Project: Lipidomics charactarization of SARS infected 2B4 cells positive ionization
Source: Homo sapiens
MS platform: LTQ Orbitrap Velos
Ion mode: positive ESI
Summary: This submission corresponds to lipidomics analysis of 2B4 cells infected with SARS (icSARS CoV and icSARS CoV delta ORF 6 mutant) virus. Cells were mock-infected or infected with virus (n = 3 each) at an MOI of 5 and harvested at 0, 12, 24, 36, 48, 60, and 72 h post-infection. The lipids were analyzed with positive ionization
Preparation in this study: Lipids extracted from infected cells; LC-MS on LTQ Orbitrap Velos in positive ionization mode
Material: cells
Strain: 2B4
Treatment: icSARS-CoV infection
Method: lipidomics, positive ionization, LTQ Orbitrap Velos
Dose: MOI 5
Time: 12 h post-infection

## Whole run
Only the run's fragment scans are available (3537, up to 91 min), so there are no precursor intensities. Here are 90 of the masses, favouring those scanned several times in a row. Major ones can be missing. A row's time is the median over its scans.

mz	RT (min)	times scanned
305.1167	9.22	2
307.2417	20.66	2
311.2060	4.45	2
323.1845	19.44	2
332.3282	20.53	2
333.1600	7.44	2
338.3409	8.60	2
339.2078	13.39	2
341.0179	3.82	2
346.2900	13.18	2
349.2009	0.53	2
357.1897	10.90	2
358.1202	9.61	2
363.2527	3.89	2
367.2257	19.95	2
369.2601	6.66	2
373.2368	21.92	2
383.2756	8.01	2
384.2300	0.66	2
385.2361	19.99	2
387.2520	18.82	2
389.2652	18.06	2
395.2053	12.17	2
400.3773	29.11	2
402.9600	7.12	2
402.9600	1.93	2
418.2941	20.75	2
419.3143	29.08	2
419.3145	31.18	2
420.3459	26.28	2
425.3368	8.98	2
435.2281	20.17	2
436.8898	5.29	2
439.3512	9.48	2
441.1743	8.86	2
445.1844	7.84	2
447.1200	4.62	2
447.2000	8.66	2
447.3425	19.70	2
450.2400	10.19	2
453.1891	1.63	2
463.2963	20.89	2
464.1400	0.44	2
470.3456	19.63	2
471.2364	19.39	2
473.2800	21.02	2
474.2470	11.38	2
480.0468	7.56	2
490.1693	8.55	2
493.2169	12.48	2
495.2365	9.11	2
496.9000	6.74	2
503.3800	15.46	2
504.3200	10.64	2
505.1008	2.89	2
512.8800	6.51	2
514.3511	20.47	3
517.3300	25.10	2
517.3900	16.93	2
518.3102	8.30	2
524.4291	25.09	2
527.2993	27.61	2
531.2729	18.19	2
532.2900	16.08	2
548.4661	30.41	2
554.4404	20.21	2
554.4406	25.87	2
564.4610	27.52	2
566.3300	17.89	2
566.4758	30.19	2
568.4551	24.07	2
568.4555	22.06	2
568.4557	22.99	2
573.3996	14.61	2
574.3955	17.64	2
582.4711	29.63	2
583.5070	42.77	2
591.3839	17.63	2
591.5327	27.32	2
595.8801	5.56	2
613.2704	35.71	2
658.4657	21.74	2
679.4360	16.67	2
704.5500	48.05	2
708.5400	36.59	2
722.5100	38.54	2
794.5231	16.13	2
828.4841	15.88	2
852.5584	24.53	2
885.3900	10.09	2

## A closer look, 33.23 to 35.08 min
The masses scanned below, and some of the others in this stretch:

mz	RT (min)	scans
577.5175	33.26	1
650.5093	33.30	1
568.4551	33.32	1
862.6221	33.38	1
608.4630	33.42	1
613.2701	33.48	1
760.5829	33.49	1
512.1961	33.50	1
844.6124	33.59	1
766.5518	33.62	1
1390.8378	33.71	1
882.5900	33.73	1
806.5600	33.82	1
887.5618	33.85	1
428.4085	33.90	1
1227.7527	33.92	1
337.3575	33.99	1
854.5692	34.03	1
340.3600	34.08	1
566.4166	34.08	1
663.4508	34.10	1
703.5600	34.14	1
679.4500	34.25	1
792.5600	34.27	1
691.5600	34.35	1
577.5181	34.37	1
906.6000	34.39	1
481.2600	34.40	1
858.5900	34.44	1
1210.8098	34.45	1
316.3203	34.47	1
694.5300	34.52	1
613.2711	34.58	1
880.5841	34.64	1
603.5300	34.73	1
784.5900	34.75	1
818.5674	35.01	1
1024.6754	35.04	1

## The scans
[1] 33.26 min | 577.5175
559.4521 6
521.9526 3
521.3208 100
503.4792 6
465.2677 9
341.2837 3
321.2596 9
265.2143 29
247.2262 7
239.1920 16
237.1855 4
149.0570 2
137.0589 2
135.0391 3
Best ion formula, uncertain: C37H69O4+. A better scan would help confirm this. Much of the strong signal is not assigned to this ion.

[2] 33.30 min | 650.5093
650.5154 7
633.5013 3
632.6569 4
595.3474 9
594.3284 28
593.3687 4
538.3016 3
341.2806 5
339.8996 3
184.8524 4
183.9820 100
Reads as inorganic or metal-containing ion.

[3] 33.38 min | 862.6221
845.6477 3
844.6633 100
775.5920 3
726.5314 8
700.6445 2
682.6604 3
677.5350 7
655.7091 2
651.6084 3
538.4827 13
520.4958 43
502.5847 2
Best ion formula, uncertain: C46H88NO13+. A better scan would help confirm this. Much of the strong signal is not assigned to this ion.

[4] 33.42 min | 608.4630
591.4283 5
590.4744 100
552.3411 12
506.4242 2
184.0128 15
Best ion formula, uncertain: C32H67NO7P+. A better scan would help confirm this. Much of the strong signal is not assigned to this ion.

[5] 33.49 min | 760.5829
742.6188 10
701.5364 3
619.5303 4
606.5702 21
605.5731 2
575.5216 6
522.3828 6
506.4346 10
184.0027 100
Best ion formula, uncertain: C42H83NO8P+.

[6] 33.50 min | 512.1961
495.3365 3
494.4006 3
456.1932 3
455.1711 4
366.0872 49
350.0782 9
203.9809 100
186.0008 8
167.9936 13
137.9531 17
Ion formula C20H34NO14+; adduct and structure open. A better scan would help confirm this. Much of the strong signal is not assigned to this ion.

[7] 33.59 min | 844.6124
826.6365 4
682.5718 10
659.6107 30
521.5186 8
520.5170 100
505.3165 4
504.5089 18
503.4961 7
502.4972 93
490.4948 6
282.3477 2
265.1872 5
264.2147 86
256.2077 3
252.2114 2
A weak lead: Hex2Cer 34:1;O2, C46H87NO13, [M+H-H2O]+. A better scan would help confirm this.
Assigned peaks:
  264.2147 C13H30NO4+
  490.4948 C33H64NO+
  502.4972 C34H64NO+

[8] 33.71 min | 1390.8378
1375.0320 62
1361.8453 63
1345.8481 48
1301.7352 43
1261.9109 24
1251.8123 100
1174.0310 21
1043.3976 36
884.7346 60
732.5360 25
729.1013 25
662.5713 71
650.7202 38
Tentatively CCCCCCCCCCCCCC=CC(O)C(COC1OC(CO)C(OC2OC(CO)C(O)C(OC3OC(CO)C(OC4OC(CO)C(O)C(O)C4OC4OC(C)C(O)C(O)C4O)C(O)C3NC(C)=O)C2O)C(O)C1O)NC(=O)CCCCCCCCCCCCCCC or a related isomer (C66H120N2O27, [M+NH4]+). Another ion of the same compound would help confirm this.
Assigned peaks:
  1345.8481 C65H123N3O25+•
  1361.8453 C65H123N3O26+•

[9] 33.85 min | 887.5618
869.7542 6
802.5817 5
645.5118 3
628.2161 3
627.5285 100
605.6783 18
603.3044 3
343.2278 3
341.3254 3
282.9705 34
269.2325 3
Likely formula C47H83O13P ([M+H]+, ion C47H84O13P+). Class: Glycerophospholipids.

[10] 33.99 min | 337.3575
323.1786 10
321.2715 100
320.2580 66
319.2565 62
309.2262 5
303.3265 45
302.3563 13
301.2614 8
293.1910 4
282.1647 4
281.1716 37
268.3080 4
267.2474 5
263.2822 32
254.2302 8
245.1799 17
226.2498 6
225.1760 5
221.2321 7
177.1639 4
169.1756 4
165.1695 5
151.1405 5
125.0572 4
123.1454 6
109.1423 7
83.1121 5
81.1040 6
Best ion formula, uncertain: C22H45N2+. Much of the strong signal is not assigned to this ion.

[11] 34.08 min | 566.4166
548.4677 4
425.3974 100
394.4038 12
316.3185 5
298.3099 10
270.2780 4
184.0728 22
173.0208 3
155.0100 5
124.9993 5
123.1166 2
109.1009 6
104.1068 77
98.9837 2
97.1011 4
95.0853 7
Ion formula C29H61NO7P+; adduct and structure open. Class: Glycerophospholipids.
Assigned peaks:
  95.0853 C7H11+
  97.1011 C7H13+
  104.1068 C5H14NO+
  109.1009 C8H13+
  124.9993 C2H6O4P+
  155.0100 C3H8O5P+
  184.0728 C5H15NO4P+
  298.3099 C19H40NO+
  316.3185 C19H42NO2+
  394.4038 C26H52NO+ (C3H9O6P lost)
  425.3974 C27H53O3+ (C2H8NO4P lost)

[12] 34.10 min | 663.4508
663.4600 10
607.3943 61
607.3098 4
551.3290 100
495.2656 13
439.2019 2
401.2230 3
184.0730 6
Likely Tris(2,4-di-tert-butylphenyl)phosphate, CC(C)(C)c1ccc(OP(=O)(Oc2ccc(C(C)(C)C)cc2C(C)(C)C)Oc2ccc(C(C)(C)C)cc2C(C)(C)C)c(C(C)(C)C)c1 or a close isomer (C42H63O4P, [M+H]+). Class: Organic phosphoric acids and derivatives.
Assigned peaks:
  495.2656 C30H40O4P+ (C12H24 lost)
  551.3290 C34H48O4P+ (C8H16 lost)
  607.3943 C38H56O4P+ (C4H8 lost)
  663.4600 C42H64O4P+ precursor
Candidates for C42H63O4P [M+H]+, with the chance of each:
  Tris(2,4-di-tert-butylphenyl)phosphate, CC(C)(C)c1ccc(OP(=O)(Oc2ccc(C(C)(C)C)cc2C(C)(C)C)Oc2ccc(C(C)(C)C)cc2C(C)(C)C)c(C(C)(C)C)c1 38%
  something else 62%

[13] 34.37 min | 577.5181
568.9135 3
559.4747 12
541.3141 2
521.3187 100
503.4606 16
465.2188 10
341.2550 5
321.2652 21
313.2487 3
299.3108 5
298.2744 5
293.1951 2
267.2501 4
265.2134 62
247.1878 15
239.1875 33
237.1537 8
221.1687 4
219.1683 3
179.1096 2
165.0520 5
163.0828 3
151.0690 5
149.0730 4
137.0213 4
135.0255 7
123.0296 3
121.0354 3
Best ion formula, uncertain: C37H69O4+. Much of the strong signal is not assigned to this ion.

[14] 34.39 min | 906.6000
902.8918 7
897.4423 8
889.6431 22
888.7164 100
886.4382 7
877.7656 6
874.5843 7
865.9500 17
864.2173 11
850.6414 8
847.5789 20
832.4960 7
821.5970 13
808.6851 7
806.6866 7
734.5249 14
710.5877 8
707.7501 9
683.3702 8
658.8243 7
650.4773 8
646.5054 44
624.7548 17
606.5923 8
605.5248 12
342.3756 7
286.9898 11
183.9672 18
Best ion formula, uncertain: C47H87NO13P+. What was isolated is the M+2 isotope of that ion.

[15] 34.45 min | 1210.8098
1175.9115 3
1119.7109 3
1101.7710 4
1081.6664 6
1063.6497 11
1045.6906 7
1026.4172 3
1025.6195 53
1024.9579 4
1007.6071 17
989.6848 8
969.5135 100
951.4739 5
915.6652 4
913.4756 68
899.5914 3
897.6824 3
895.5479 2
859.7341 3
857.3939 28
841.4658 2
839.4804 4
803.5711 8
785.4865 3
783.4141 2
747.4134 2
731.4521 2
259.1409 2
Best ion formula, uncertain: C61H109N11NaO12+.
Assigned peaks:
  913.4756 C41H66N10NaO12+
  1025.6195 C51H86N8NaO12+ (C10H23N3 lost)
  1081.6664 C53H90N10NaO12+ (C8H19N lost)
Candidates for C61H109N11O12 [M+Na]+, with the chance of each:
  Cyclosporin B, CC=CCC(C)C(O)C1C(=O)NC(C)C(=O)N(C)CC(=O)N(C)C(CC(C)C)C(=O)NC(C(C)C)C(=O)N(C)C(CC(C)C)C(=O)NC(C)C(=O)NC(C)C(=O)N(C)C(CC(C)C)C(=O)N(C)C(CC(C)C)C(=O)N(C)C(C(C)C)C(=O)N1C 4%
  Cyclosporin E, CC=CCC(C)C(O)C1C(=O)NC(CC)C(=O)N(C)CC(=O)N(C)C(CC(C)C)C(=O)NC(C(C)C)C(=O)N(C)C(CC(C)C)C(=O)NC(C)C(=O)NC(C)C(=O)N(C)C(CC(C)C)C(=O)N(C)C(CC(C)C)C(=O)NC(C(C)C)C(=O)N1C 4%
  cyclosporin A metabolite M21, CC=CCC(C)C(O)C1C(=O)NC(CC)C(=O)N(C)CC(=O)NC(CC(C)C)C(=O)NC(C(C)C)C(=O)N(C)C(CC(C)C)C(=O)NC(C)C(=O)NC(C)C(=O)N(C)C(CC(C)C)C(=O)N(C)C(CC(C)C)C(=O)N(C)C(C(C)C)C(=O)N1C 3%
  something else 89%

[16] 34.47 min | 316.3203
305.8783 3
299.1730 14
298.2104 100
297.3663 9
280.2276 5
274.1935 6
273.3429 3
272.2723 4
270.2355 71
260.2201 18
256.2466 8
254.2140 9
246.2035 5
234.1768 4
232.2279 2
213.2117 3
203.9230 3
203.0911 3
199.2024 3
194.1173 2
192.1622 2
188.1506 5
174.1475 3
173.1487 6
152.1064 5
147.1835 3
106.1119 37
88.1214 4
Best ion formula, uncertain: C19H42NO2+.

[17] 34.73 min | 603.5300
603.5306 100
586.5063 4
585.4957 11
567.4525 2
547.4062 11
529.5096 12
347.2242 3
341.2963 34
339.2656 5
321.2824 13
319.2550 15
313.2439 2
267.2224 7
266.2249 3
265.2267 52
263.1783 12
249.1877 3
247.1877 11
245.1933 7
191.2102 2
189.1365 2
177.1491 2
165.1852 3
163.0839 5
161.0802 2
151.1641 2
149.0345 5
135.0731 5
Best ion formula, uncertain: C39H71O4+. A better scan would help confirm this. Much of the strong signal is not assigned to this ion.

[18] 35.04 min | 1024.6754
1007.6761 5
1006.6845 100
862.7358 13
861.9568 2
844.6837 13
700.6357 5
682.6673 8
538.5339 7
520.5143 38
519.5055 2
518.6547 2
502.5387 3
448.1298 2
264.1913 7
Best ion formula, uncertain: C52H98NO18+. Much of the strong signal is not assigned to this ion.

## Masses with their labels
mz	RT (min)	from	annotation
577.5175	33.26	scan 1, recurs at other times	tentatively C37H69O4+ (the spectrum may be mixed) (perhaps background, or a peak's tail)
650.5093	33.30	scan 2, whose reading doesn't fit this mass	unlabelled
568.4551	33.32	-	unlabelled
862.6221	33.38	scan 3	tentatively C46H88NO13+ (the spectrum may be mixed)
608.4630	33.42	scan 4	tentatively C32H67NO7P+ (the spectrum may be mixed)
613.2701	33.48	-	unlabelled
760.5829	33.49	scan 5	tentatively C42H83NO8P+
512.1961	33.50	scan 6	probably C20H34NO14+ (the spectrum may be mixed)
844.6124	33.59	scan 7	tentatively Hex2Cer 34:1;O2, C46H87NO13 [M+H-H2O]+
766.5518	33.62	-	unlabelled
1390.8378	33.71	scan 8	tentatively CCCCCCCCCCCCCC=CC(O)C(COC1OC(CO)C(OC2OC(CO)C(O)C(OC3OC(CO)C(OC4OC(CO)C(O)C(O)C4OC4OC(C)C(O)C(O)C4O)C(O)C3NC(C)=O)C2O)C(O)C1O)NC(=O)CCCCCCCCCCCCCCC or an isomer, C66H120N2O27 [M+NH4]+
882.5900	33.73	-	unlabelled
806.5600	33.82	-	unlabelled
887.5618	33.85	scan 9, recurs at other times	probably C47H83O13P [M+H]+ (perhaps background, or a peak's tail)
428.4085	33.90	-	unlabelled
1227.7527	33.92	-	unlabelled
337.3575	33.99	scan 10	tentatively C22H45N2+ (the spectrum may be mixed)
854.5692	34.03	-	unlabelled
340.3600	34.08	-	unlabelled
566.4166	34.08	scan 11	C29H61NO7P+
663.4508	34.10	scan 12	likely Tris(2,4-di-tert-butylphenyl)phosphate or an isomer, C42H63O4P [M+H]+, usually a lab contaminant
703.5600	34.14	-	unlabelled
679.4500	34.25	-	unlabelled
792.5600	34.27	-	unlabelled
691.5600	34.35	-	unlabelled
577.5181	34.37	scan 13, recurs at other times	tentatively C37H69O4+ (the spectrum may be mixed) (perhaps background, or a peak's tail)
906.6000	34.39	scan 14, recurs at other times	perhaps an isotope peak of C47H87NO13P+ (perhaps background, or a peak's tail)
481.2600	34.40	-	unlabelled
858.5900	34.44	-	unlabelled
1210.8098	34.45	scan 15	tentatively C61H109N11NaO12+
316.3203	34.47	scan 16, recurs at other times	tentatively C19H42NO2+ (perhaps background, or a peak's tail)
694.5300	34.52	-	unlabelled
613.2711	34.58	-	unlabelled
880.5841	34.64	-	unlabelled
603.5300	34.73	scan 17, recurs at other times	tentatively C39H71O4+ (the spectrum may be mixed) (perhaps background, or a peak's tail)
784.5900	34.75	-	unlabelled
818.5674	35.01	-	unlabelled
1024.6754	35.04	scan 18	tentatively C52H98NO18+ (the spectrum may be mixed)